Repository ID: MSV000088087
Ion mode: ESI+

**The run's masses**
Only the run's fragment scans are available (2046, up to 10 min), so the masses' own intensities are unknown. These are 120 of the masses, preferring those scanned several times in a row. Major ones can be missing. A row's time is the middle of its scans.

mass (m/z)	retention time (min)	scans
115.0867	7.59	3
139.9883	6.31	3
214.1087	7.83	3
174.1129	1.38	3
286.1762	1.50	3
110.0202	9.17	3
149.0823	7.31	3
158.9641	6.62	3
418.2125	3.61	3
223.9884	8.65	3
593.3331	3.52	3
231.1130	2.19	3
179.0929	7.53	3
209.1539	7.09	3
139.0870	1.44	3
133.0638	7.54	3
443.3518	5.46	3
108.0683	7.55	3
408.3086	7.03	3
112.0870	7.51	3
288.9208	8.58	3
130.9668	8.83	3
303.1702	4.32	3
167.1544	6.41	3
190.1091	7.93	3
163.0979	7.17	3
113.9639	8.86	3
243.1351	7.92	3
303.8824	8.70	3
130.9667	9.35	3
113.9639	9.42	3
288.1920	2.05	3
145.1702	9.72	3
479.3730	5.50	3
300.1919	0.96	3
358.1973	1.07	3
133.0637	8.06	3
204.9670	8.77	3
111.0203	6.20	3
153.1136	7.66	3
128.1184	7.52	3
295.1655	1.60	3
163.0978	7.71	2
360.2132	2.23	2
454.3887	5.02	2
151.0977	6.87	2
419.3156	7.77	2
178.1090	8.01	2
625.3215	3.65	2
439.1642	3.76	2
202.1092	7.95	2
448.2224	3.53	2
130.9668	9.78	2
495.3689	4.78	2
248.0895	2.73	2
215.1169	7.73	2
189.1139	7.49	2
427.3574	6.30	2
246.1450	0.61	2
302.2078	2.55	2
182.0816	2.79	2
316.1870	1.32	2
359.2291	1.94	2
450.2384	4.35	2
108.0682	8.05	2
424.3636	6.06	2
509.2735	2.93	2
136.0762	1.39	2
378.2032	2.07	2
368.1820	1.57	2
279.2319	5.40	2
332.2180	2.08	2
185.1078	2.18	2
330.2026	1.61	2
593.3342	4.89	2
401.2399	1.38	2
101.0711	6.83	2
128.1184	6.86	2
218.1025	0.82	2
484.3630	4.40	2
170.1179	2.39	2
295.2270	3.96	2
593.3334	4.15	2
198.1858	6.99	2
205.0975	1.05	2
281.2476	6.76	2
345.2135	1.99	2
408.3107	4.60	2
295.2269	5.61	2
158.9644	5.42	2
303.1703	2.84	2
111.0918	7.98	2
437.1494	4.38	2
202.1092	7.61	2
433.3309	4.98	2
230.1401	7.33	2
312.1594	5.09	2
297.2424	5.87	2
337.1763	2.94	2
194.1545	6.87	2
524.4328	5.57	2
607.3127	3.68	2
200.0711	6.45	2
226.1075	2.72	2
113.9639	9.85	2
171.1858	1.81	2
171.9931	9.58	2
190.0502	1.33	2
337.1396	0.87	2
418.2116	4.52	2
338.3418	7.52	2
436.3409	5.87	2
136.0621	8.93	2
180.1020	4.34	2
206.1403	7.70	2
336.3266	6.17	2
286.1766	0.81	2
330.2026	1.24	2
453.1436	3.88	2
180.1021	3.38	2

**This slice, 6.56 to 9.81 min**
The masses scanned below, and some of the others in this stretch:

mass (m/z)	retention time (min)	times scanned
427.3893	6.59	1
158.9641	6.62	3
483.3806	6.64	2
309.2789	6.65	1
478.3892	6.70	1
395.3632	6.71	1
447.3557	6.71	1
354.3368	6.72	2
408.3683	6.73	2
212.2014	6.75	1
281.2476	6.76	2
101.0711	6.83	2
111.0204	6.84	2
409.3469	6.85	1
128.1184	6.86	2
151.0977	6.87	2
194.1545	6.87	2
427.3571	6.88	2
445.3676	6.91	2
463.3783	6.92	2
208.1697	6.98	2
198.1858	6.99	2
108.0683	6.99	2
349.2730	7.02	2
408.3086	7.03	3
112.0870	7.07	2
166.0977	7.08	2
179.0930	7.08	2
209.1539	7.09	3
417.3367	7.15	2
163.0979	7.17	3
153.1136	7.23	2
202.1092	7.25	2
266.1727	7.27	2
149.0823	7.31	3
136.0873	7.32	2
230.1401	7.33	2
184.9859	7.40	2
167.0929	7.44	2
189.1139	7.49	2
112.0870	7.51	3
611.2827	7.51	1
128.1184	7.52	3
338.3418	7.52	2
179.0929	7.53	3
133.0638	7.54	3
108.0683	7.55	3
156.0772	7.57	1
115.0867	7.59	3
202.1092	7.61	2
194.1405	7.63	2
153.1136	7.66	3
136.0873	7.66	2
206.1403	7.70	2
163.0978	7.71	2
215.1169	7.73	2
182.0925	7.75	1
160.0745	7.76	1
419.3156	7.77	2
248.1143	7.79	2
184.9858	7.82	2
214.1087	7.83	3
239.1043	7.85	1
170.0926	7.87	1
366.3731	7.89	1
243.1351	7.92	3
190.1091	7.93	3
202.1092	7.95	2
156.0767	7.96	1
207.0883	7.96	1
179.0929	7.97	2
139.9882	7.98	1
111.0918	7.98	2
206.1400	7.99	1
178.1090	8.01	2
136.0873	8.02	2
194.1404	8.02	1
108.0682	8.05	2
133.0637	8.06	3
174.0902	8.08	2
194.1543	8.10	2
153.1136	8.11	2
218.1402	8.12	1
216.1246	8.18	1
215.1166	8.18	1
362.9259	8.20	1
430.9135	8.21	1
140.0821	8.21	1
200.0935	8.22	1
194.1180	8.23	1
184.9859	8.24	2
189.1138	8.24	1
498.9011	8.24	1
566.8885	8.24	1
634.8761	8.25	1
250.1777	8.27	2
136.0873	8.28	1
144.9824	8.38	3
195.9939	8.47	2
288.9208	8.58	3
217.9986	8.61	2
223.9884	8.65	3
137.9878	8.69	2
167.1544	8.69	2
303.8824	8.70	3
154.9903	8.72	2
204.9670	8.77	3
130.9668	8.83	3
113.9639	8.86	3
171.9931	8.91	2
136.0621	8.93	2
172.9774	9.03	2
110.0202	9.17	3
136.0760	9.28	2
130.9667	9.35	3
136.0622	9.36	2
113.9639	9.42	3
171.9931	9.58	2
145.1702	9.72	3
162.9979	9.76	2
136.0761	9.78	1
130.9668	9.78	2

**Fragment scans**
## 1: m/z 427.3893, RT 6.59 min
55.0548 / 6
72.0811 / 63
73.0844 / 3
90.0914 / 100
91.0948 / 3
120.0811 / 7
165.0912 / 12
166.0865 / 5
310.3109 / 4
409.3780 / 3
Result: Ion formula probably C25H51N2O3+. (p = 0.71).
Annotated peaks:
166.0865: C9H12NO2+
165.0912: C10H13O2+
120.0811: C8H10N+
90.0914: C4H12NO+
72.0811: C4H10N+
55.0548: C4H7+

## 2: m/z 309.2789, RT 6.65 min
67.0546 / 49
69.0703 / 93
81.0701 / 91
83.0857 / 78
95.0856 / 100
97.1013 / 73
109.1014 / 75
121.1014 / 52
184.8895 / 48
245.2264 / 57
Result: The ion is C20H37O2+. (p = 1.00). Class: Fatty Acyls.
Annotated peaks:
245.2264: C18H29+
121.1014: C9H13+
109.1014: C8H13+
97.1013: C7H13+
95.0856: C7H11+
83.0857: C6H11+
81.0701: C6H9+
69.0703: C5H9+
67.0546: C5H7+

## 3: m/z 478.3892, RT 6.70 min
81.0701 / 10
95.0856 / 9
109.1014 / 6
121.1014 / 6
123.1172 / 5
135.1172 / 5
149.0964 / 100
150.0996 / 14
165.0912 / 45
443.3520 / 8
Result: The ion is C29H52NO4+. (p = 0.99). Class: Prenol lipids.
Annotated peaks:
443.3520: C29H47O3+
165.0912: C10H13O2+
149.0964: C10H13O+
135.1172: C10H15+
123.1172: C9H15+
121.1014: C9H13+
109.1014: C8H13+
95.0856: C7H11+
81.0701: C6H9+

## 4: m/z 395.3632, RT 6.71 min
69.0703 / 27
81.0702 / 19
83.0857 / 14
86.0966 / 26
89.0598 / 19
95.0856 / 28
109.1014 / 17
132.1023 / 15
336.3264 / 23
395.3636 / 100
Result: The ion is C24H47N2O2+. (p = 0.93).
Annotated peaks:
395.3636: precursor
336.3264: C22H42NO+
132.1023: C6H14NO2+
109.1014: C8H13+
95.0856: C7H11+
86.0966: C5H12N+
83.0857: C6H11+
81.0702: C6H9+
69.0703: C5H9+

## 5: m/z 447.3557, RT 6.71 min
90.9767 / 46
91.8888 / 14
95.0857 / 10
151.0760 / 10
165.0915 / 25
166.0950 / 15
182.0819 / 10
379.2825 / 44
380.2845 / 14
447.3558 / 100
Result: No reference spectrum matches. No confident formula. By mass alone: 165.0915 C10H13O2+, 151.0760 C9H11O2+, 95.0857 C7H11+.

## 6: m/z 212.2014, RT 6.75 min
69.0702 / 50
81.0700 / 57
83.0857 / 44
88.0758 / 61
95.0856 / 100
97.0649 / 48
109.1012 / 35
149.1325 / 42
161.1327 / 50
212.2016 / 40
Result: The ion is C13H26NO+. (p = 0.99).
Annotated peaks:
212.2016: precursor
149.1325: C11H17+
109.1012: C8H13+
97.0649: C6H9O+
95.0856: C7H11+
88.0758: C4H10NO+
83.0857: C6H11+
81.0700: C6H9+
69.0702: C5H9+

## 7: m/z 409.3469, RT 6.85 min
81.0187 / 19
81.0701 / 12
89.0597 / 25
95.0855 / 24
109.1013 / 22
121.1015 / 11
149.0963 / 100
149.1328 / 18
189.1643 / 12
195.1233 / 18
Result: Ion formula probably C29H45O+. (p = 0.74).
Annotated peaks:
189.1643: C14H21+
149.1328: C11H17+
149.0963: C10H13O+
121.1015: C9H13+
109.1013: C8H13+
95.0855: C7H11+
81.0701: C6H9+

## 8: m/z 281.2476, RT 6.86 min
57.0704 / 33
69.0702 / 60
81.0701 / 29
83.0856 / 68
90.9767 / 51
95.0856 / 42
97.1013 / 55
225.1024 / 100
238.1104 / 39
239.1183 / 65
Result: The ion is C18H33O2+. (p = 0.99).
Annotated peaks:
97.1013: C7H13+
95.0856: C7H11+
83.0856: C6H11+
81.0701: C6H9+
69.0702: C5H9+
57.0704: C4H9+

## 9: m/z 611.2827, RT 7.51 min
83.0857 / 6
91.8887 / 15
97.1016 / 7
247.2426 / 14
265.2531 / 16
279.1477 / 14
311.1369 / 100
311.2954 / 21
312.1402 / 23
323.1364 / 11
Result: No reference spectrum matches. No confident formula. By mass alone: 97.1016 C7H13+, 83.0857 C6H11+.

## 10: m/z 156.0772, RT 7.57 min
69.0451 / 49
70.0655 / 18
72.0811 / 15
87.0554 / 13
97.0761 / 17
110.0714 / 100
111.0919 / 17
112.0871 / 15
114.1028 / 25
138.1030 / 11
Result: [M+H]+ of C6H9N3O2; best candidate, uncertain: histidine, NC(Cc1c[nH]cn1)C(=O)O. (p = 0.63).
Annotated peaks:
112.0871: C5H10N3+
110.0714: C5H8N3+
97.0761: C5H9N2+
87.0554: C3H7N2O+
72.0811: C4H10N+
70.0655: C4H8N+
69.0451: C3H5N2+
Structure candidates for C6H9N3O2 [M+H]+, most likely first:
histidine, NC(Cc1c[nH]cn1)C(=O)O, p=0.63
something else, p=0.37

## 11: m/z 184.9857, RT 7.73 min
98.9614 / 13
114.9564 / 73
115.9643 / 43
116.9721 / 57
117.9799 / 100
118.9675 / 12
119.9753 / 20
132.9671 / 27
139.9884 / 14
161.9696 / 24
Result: Likely inorganic or metal-containing ion. (p = 0.80)

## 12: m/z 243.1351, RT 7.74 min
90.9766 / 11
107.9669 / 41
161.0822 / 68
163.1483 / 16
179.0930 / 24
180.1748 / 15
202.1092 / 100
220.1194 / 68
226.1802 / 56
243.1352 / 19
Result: The ion is C12H15N6+. Another ion of the same compound would help confirm this. Some main peaks are unassigned, so the spectrum may be mixed.

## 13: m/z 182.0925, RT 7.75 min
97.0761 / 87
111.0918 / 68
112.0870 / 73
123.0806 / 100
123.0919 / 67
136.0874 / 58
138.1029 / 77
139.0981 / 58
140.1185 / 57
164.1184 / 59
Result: Ion formula probably C8H12N3O2+. (p = 0.55).
Annotated peaks:
138.1029: C7H12N3+
136.0874: C7H10N3+
123.0919: C7H11N2+
112.0870: C5H10N3+
111.0918: C6H11N2+
97.0761: C5H9N2+
Structure candidates for C8H11N3O2 [M+H]+, most likely first:
CC(=O)C(=O)NCCc1cnc[nH]1 (in silico), p=0.14
something else, p=0.86

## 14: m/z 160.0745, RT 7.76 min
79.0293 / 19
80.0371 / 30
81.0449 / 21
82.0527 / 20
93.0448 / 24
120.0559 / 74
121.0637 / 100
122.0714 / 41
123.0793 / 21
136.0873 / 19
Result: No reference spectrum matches. No confident formula. By mass alone: 120.0559 C6H6N3+, 93.0448 C5H5N2+.

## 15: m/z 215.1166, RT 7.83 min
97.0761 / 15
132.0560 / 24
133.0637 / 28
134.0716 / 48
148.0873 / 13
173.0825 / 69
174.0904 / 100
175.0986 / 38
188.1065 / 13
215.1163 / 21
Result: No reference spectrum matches. No confident formula. Precursor loses HCN to 188.1065. By mass alone: 173.0825 C9H9N4+, 148.0873 C8H10N3+, 97.0761 C5H9N2+.

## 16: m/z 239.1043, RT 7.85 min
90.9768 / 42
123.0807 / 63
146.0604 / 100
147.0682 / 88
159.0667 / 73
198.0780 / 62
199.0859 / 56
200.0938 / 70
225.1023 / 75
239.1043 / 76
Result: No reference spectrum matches. No confident formula. By mass alone: 159.0667 C8H7N4+, 123.0807 C8H11O+.

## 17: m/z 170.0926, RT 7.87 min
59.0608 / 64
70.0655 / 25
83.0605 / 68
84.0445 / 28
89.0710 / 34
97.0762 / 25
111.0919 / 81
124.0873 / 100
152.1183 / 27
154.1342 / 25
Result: C7H12N3O2+; most likely C7H11N3O2 as [M+H]+. No structure assigned. (p = 0.80).
Annotated peaks:
124.0873: C6H10N3+
111.0919: C6H11N2+
97.0762: C5H9N2+
89.0710: C3H9N2O+
84.0445: C4H6NO+
83.0605: C4H7N2+
70.0655: C4H8N+
59.0608: C2H7N2+
Structure candidates, most likely first:
1-Methyl-L-histidine, Cn1cnc(CC(N)C(=O)O)c1 as [M+H]+, p=0.06
3-methylhistidine, C[n+]1c[nH]cc1CC(N)C(=O)O as [M+H]+, p=0.06
2-(1H-imidazol-5-ylmethylamino)propanoic acid, CC(NCc1cnc[nH]1)C(=O)O as [M+H]+, p=0.04
something else, p=0.84

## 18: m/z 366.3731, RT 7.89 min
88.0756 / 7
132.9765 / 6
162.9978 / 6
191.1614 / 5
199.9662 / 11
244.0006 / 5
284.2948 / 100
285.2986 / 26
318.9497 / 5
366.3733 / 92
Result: C24H48NO+; most likely C24H47NO as [M+H]+. No structure assigned. This scan alone may not settle the call. (p = 0.90).
Annotated peaks:
366.3733: precursor
284.2948: C18H38NO+
88.0756: C4H10NO+
Structure candidates for C24H47NO [M+H]+, most likely first:
N-cyclohexyloctadecanamide, CCCCCCCCCCCCCCCCCC(=O)NC1CCCCC1, p=0.33
something else, p=0.67

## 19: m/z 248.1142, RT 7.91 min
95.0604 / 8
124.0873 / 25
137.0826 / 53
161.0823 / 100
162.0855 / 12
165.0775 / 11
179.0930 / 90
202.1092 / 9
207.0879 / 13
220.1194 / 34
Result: Ion formula probably C11H14N5O2+. (p = 0.61).
Annotated peaks:
220.1194: C10H14N5O+
207.0879: C9H11N4O2+
202.1092: C10H12N5+
179.0930: C8H11N4O+
165.0775: C7H9N4O+
161.0823: C8H9N4+
137.0826: C6H9N4+
124.0873: C6H10N3+
95.0604: C5H7N2+

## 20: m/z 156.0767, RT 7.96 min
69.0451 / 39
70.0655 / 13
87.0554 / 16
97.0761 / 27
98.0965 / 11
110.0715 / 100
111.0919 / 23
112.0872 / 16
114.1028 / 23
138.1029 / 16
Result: [M+H]+ of C6H9N3O2; best candidate, uncertain: histidine, NC(Cc1c[nH]cn1)C(=O)O. (p = 0.63).
Annotated peaks:
112.0872: C5H10N3+
110.0715: C5H8N3+
97.0761: C5H9N2+
87.0554: C3H7N2O+
70.0655: C4H8N+
69.0451: C3H5N2+
Structure candidates for C6H9N3O2 [M+H]+, most likely first:
histidine, NC(Cc1c[nH]cn1)C(=O)O, p=0.63
something else, p=0.37

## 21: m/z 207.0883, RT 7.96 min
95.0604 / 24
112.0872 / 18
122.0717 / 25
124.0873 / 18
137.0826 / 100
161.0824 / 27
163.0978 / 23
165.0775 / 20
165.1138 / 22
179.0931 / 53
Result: Ion formula probably C9H11N4O2+. This scan alone may not settle the call. (p = 0.51).
Annotated peaks:
179.0931: C8H11N4O+
165.0775: C7H9N4O+
163.0978: C8H11N4+
161.0824: C8H9N4+
137.0826: C6H9N4+
124.0873: C6H10N3+
122.0717: C6H8N3+
95.0604: C5H7N2+

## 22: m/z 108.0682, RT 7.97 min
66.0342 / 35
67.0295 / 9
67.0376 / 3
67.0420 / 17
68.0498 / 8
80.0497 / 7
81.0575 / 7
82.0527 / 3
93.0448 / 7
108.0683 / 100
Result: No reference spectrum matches. No confident formula. Precursor loses HCN to 81.0575. By mass alone: 93.0448 C5H5N2+, 80.0497 C5H6N+, 68.0498 C4H6N+, 67.0295 C3H3N2+, 66.0342 C4H4N+.

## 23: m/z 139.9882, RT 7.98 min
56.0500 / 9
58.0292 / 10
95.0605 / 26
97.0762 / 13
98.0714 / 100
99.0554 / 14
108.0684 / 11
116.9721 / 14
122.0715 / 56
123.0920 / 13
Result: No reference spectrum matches. No confident formula.

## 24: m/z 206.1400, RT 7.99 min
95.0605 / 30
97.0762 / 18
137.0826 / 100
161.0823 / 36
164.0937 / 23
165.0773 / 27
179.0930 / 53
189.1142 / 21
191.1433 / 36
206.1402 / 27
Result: Ion formula probably C10H16N5+. (p = 0.68).
Annotated peaks:
206.1402: precursor
189.1142: C10H13N4+
164.0937: C7H10N5+
161.0823: C8H9N4+
137.0826: C6H9N4+
97.0762: C5H9N2+
95.0605: C5H7N2+

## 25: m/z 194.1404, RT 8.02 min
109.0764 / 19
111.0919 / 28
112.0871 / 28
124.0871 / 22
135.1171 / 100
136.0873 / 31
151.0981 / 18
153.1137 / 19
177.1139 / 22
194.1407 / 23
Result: The ion is C9H16N5+. Another ion of the same compound would help confirm this. (p = 0.96).
Annotated peaks:
194.1407: precursor
153.1137: C7H13N4+
151.0981: C7H11N4+
136.0873: C7H10N3+
124.0871: C6H10N3+
112.0871: C5H10N3+
111.0919: C6H11N2+
109.0764: C6H9N2+

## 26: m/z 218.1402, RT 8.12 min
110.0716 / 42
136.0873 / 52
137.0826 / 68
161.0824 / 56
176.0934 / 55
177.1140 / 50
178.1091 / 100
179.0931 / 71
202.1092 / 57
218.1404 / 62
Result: Ion formula probably C11H16N5+. The call may need more than this one scan. (p = 0.67).
Annotated peaks:
218.1404: precursor
202.1092: C10H12N5+
178.1091: C8H12N5+
176.0934: C8H10N5+
161.0824: C8H9N4+
137.0826: C6H9N4+
136.0873: C7H10N3+
110.0716: C5H8N3+

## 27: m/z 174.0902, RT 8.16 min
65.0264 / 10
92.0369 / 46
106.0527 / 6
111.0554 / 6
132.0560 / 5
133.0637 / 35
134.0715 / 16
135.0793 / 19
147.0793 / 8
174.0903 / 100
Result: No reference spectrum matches. No confident formula. Precursor loses HCN to 147.0793. By mass alone: 134.0715 C7H8N3+, 132.0560 C7H6N3+.

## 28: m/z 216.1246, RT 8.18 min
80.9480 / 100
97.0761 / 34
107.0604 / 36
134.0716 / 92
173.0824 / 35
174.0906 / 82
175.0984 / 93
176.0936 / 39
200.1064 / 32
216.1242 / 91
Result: Ion formula probably C11H14N5+. Another ion of the same compound would help confirm this. (p = 0.63).
Annotated peaks:
216.1242: precursor
200.1064: C11H12N4+•
176.0936: C8H10N5+
175.0984: C9H11N4+
174.0906: C9H10N4+•
173.0824: C9H9N4+
134.0716: C7H8N3+
107.0604: C6H7N2+
97.0761: C5H9N2+

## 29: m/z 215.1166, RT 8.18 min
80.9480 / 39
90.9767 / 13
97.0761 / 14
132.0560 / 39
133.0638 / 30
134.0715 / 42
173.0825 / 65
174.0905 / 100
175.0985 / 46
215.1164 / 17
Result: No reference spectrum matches. No confident formula. By mass alone: 173.0825 C9H9N4+, 97.0761 C5H9N2+.

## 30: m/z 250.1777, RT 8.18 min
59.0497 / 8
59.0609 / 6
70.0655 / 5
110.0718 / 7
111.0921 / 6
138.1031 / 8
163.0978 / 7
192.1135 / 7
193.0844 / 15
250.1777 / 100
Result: Ion formula probably C11H20N7+. This scan alone may not settle the call. (p = 0.69).
Annotated peaks:
250.1777: precursor
163.0978: C8H11N4+
138.1031: C7H12N3+
111.0921: C6H11N2+
110.0718: C5H8N3+
70.0655: C4H8N+
59.0609: C2H7N2+

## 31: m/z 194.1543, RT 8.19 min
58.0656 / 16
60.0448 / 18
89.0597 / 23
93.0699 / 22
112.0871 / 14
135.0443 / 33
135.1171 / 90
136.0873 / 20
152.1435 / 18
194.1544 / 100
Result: Ion formula probably C12H20NO+. Another ion of the same compound would help confirm this. (p = 0.60).
Annotated peaks:
194.1544: precursor
152.1435: C10H18N+
135.1171: C10H15+
93.0699: C7H9+
60.0448: C2H6NO+
58.0656: C3H8N+

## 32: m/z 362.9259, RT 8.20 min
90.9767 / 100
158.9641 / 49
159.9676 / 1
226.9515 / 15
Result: Likely salt cluster ion. (p = 0.94)

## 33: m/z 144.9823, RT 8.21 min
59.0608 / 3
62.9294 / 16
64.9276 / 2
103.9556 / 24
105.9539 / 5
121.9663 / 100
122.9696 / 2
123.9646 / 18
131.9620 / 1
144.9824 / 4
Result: Likely inorganic or metal-containing ion. (p = 0.80)

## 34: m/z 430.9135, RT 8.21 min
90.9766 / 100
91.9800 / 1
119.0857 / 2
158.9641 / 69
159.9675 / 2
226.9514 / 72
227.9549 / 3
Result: Likely salt cluster ion. (p = 0.84)

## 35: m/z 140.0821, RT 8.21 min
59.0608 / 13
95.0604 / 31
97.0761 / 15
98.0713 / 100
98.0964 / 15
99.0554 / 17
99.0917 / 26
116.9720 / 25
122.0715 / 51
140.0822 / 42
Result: C6H10N3O+; most likely C6H9N3O as [M+H]+. No structure assigned. (p = 0.84).
Annotated peaks:
140.0822: precursor
122.0715: C6H8N3+
99.0554: C4H7N2O+
98.0713: C4H8N3+
97.0761: C5H9N2+
95.0604: C5H7N2+
59.0608: C2H7N2+

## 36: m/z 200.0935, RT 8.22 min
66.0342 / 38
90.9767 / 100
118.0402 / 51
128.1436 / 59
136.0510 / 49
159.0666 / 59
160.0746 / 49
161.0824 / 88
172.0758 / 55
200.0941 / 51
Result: Ion formula probably C10H10N5+. The call may need more than this one scan. (p = 0.80).
Annotated peaks:
200.0941: precursor
161.0824: C8H9N4+
160.0746: C8H8N4+•
159.0666: C8H7N4+
118.0402: C6H4N3+
66.0342: C4H4N+

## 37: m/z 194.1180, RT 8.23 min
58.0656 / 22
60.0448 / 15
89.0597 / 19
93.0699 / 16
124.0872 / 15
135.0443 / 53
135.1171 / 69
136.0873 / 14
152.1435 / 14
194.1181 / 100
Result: Ion formula probably C11H16NO2+. This scan alone may not settle the call. (p = 0.73).
Annotated peaks:
194.1181: precursor
135.1171: C10H15+
135.0443: C8H7O2+
93.0699: C7H9+
60.0448: C2H6NO+
58.0656: C3H8N+
Structure candidates, most likely first:
(3-carboxyphenyl)methyl-trimethylazanium, C[N+](C)(C)Cc1cccc(C(=O)O)c1 as [M]+, p=0.21
(4-carboxyphenyl)methyl-trimethylazanium, C[N+](C)(C)Cc1ccc(C(=O)O)cc1 as [M]+, p=0.11
1,3-Benzodioxolylbutanamine, CCC(N)Cc1ccc2c(c1)OCO2 as [M+H]+, p=0.05
something else, p=0.63

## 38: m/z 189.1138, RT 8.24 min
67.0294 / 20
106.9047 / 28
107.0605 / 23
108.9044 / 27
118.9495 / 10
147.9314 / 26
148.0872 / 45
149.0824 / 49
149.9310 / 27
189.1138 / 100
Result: Ion formula probably C10H13N4+. (p = 0.69).
Annotated peaks:
189.1138: precursor
149.0824: C7H9N4+
148.0872: C8H10N3+
107.0605: C6H7N2+
67.0294: C3H3N2+

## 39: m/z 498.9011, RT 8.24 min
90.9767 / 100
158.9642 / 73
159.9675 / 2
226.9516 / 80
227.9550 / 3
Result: Likely salt cluster ion. (p = 0.96)

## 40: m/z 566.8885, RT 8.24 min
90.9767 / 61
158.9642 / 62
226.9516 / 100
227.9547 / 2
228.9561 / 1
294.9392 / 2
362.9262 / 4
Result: Likely salt cluster ion. (p = 0.80)

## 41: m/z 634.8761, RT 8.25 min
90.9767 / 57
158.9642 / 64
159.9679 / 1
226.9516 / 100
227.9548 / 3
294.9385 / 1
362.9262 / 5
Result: Likely salt cluster ion. (p = 0.80)

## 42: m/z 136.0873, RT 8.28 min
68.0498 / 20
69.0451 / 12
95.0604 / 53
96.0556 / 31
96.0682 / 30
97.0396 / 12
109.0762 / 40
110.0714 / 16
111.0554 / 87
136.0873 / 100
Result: The ion is C7H10N3+. (p = 0.94).
Annotated peaks:
136.0873: precursor
110.0714: C5H8N3+
109.0762: C6H9N2+
96.0556: C4H6N3+
95.0604: C5H7N2+
69.0451: C3H5N2+
68.0498: C4H6N+

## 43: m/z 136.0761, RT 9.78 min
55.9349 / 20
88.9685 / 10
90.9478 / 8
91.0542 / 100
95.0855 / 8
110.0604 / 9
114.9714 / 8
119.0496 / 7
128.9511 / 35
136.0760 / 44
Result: The ion is C8H10NO+. This scan alone may not settle the call. (p = 0.98).
Annotated peaks:
136.0760: precursor
119.0496: C8H7O+
110.0604: C6H8NO+
91.0542: C7H7+

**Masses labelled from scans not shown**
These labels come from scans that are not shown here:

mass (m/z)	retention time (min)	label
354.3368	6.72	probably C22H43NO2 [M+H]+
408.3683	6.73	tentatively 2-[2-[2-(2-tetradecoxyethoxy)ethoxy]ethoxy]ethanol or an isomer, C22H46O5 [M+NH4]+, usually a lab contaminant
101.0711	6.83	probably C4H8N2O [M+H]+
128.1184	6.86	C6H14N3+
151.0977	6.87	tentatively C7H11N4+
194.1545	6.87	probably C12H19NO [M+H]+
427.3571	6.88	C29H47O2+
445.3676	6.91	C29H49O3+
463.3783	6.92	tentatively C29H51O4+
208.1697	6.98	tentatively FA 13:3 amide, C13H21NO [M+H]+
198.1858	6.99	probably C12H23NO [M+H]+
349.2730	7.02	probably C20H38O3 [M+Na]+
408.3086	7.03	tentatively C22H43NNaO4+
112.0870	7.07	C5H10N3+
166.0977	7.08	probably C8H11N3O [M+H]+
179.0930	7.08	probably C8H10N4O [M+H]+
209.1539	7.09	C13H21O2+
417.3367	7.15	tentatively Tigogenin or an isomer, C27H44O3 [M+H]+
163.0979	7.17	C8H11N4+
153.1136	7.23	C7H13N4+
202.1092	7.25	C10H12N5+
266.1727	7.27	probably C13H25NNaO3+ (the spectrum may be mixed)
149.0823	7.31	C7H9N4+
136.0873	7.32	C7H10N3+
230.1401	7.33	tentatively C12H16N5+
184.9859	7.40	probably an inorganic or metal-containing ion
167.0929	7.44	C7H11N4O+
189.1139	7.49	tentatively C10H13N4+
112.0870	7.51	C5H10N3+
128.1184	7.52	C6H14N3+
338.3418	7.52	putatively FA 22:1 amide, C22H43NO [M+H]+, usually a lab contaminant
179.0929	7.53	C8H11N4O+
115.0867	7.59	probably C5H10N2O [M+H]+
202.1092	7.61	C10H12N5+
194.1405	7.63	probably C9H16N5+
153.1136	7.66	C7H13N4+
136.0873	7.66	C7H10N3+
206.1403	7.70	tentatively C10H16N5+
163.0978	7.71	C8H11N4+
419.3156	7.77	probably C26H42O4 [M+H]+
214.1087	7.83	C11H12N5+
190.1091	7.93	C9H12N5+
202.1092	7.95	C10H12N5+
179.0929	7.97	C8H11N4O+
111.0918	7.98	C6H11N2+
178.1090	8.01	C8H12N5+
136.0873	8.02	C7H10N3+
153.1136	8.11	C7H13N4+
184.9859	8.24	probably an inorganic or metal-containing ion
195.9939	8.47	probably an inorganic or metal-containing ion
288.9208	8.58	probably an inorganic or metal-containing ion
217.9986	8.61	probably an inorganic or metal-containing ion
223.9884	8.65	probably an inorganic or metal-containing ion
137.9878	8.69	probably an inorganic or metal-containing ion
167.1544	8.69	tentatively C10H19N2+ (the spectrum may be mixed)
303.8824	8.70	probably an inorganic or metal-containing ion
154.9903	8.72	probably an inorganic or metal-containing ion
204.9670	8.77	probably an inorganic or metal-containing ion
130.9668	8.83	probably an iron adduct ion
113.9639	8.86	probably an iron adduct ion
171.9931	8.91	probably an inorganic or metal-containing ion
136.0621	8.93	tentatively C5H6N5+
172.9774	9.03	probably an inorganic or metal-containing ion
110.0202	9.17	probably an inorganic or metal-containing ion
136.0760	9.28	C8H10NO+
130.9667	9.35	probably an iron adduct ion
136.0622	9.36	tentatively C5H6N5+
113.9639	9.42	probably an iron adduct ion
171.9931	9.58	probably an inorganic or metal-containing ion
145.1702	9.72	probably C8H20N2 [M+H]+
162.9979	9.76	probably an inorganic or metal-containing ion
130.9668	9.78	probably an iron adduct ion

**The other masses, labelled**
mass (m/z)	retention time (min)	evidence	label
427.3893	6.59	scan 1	tentatively C25H51N2O3+
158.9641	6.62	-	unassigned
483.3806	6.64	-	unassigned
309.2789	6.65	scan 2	C20H37O2+
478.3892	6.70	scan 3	C29H52NO4+
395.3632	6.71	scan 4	C24H47N2O2+
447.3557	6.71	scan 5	unassigned
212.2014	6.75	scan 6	C13H26NO+
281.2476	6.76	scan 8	C18H33O2+
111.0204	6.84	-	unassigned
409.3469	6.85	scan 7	tentatively C29H45O+
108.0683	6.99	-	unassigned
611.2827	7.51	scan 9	unassigned
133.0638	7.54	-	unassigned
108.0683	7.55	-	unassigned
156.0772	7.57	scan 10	tentatively histidine, C6H9N3O2 [M+H]+
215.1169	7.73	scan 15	unassigned
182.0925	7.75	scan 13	tentatively C8H12N3O2+
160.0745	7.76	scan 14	unassigned
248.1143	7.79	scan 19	tentatively C11H14N5O2+
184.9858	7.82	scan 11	probably an inorganic or metal-containing ion
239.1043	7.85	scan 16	unassigned
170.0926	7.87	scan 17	probably C7H11N3O2 [M+H]+
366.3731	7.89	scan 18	probably C24H47NO [M+H]+
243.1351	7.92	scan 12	probably C12H15N6+ (the spectrum may be mixed)
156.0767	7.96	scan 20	tentatively histidine, C6H9N3O2 [M+H]+
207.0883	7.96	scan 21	tentatively C9H11N4O2+
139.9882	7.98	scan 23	unassigned
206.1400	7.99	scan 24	tentatively C10H16N5+
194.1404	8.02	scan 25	probably C9H16N5+
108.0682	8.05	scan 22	unassigned
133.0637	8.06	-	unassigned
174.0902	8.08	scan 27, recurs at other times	unassigned (perhaps background, or a peak's tail)
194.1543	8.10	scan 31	tentatively C12H20NO+
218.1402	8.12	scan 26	tentatively C11H16N5+
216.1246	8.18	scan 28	tentatively C11H14N5+
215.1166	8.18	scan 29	unassigned
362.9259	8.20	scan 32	probably a salt cluster ion
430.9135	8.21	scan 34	probably a salt cluster ion
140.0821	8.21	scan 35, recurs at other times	probably C6H9N3O [M+H]+ (perhaps background, or a peak's tail)
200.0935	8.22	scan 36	tentatively C10H10N5+
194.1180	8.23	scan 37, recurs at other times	tentatively C11H16NO2+ (perhaps background, or a peak's tail)
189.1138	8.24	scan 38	tentatively C10H13N4+
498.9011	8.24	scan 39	probably a salt cluster ion
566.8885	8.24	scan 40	probably a salt cluster ion
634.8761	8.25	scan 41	probably a salt cluster ion
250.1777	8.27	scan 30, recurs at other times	tentatively C11H20N7+ (perhaps background, or a peak's tail)
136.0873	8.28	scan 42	C7H10N3+
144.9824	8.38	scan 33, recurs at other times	probably an inorganic or metal-containing ion (perhaps background, or a peak's tail)
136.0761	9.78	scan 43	probably C8H10NO+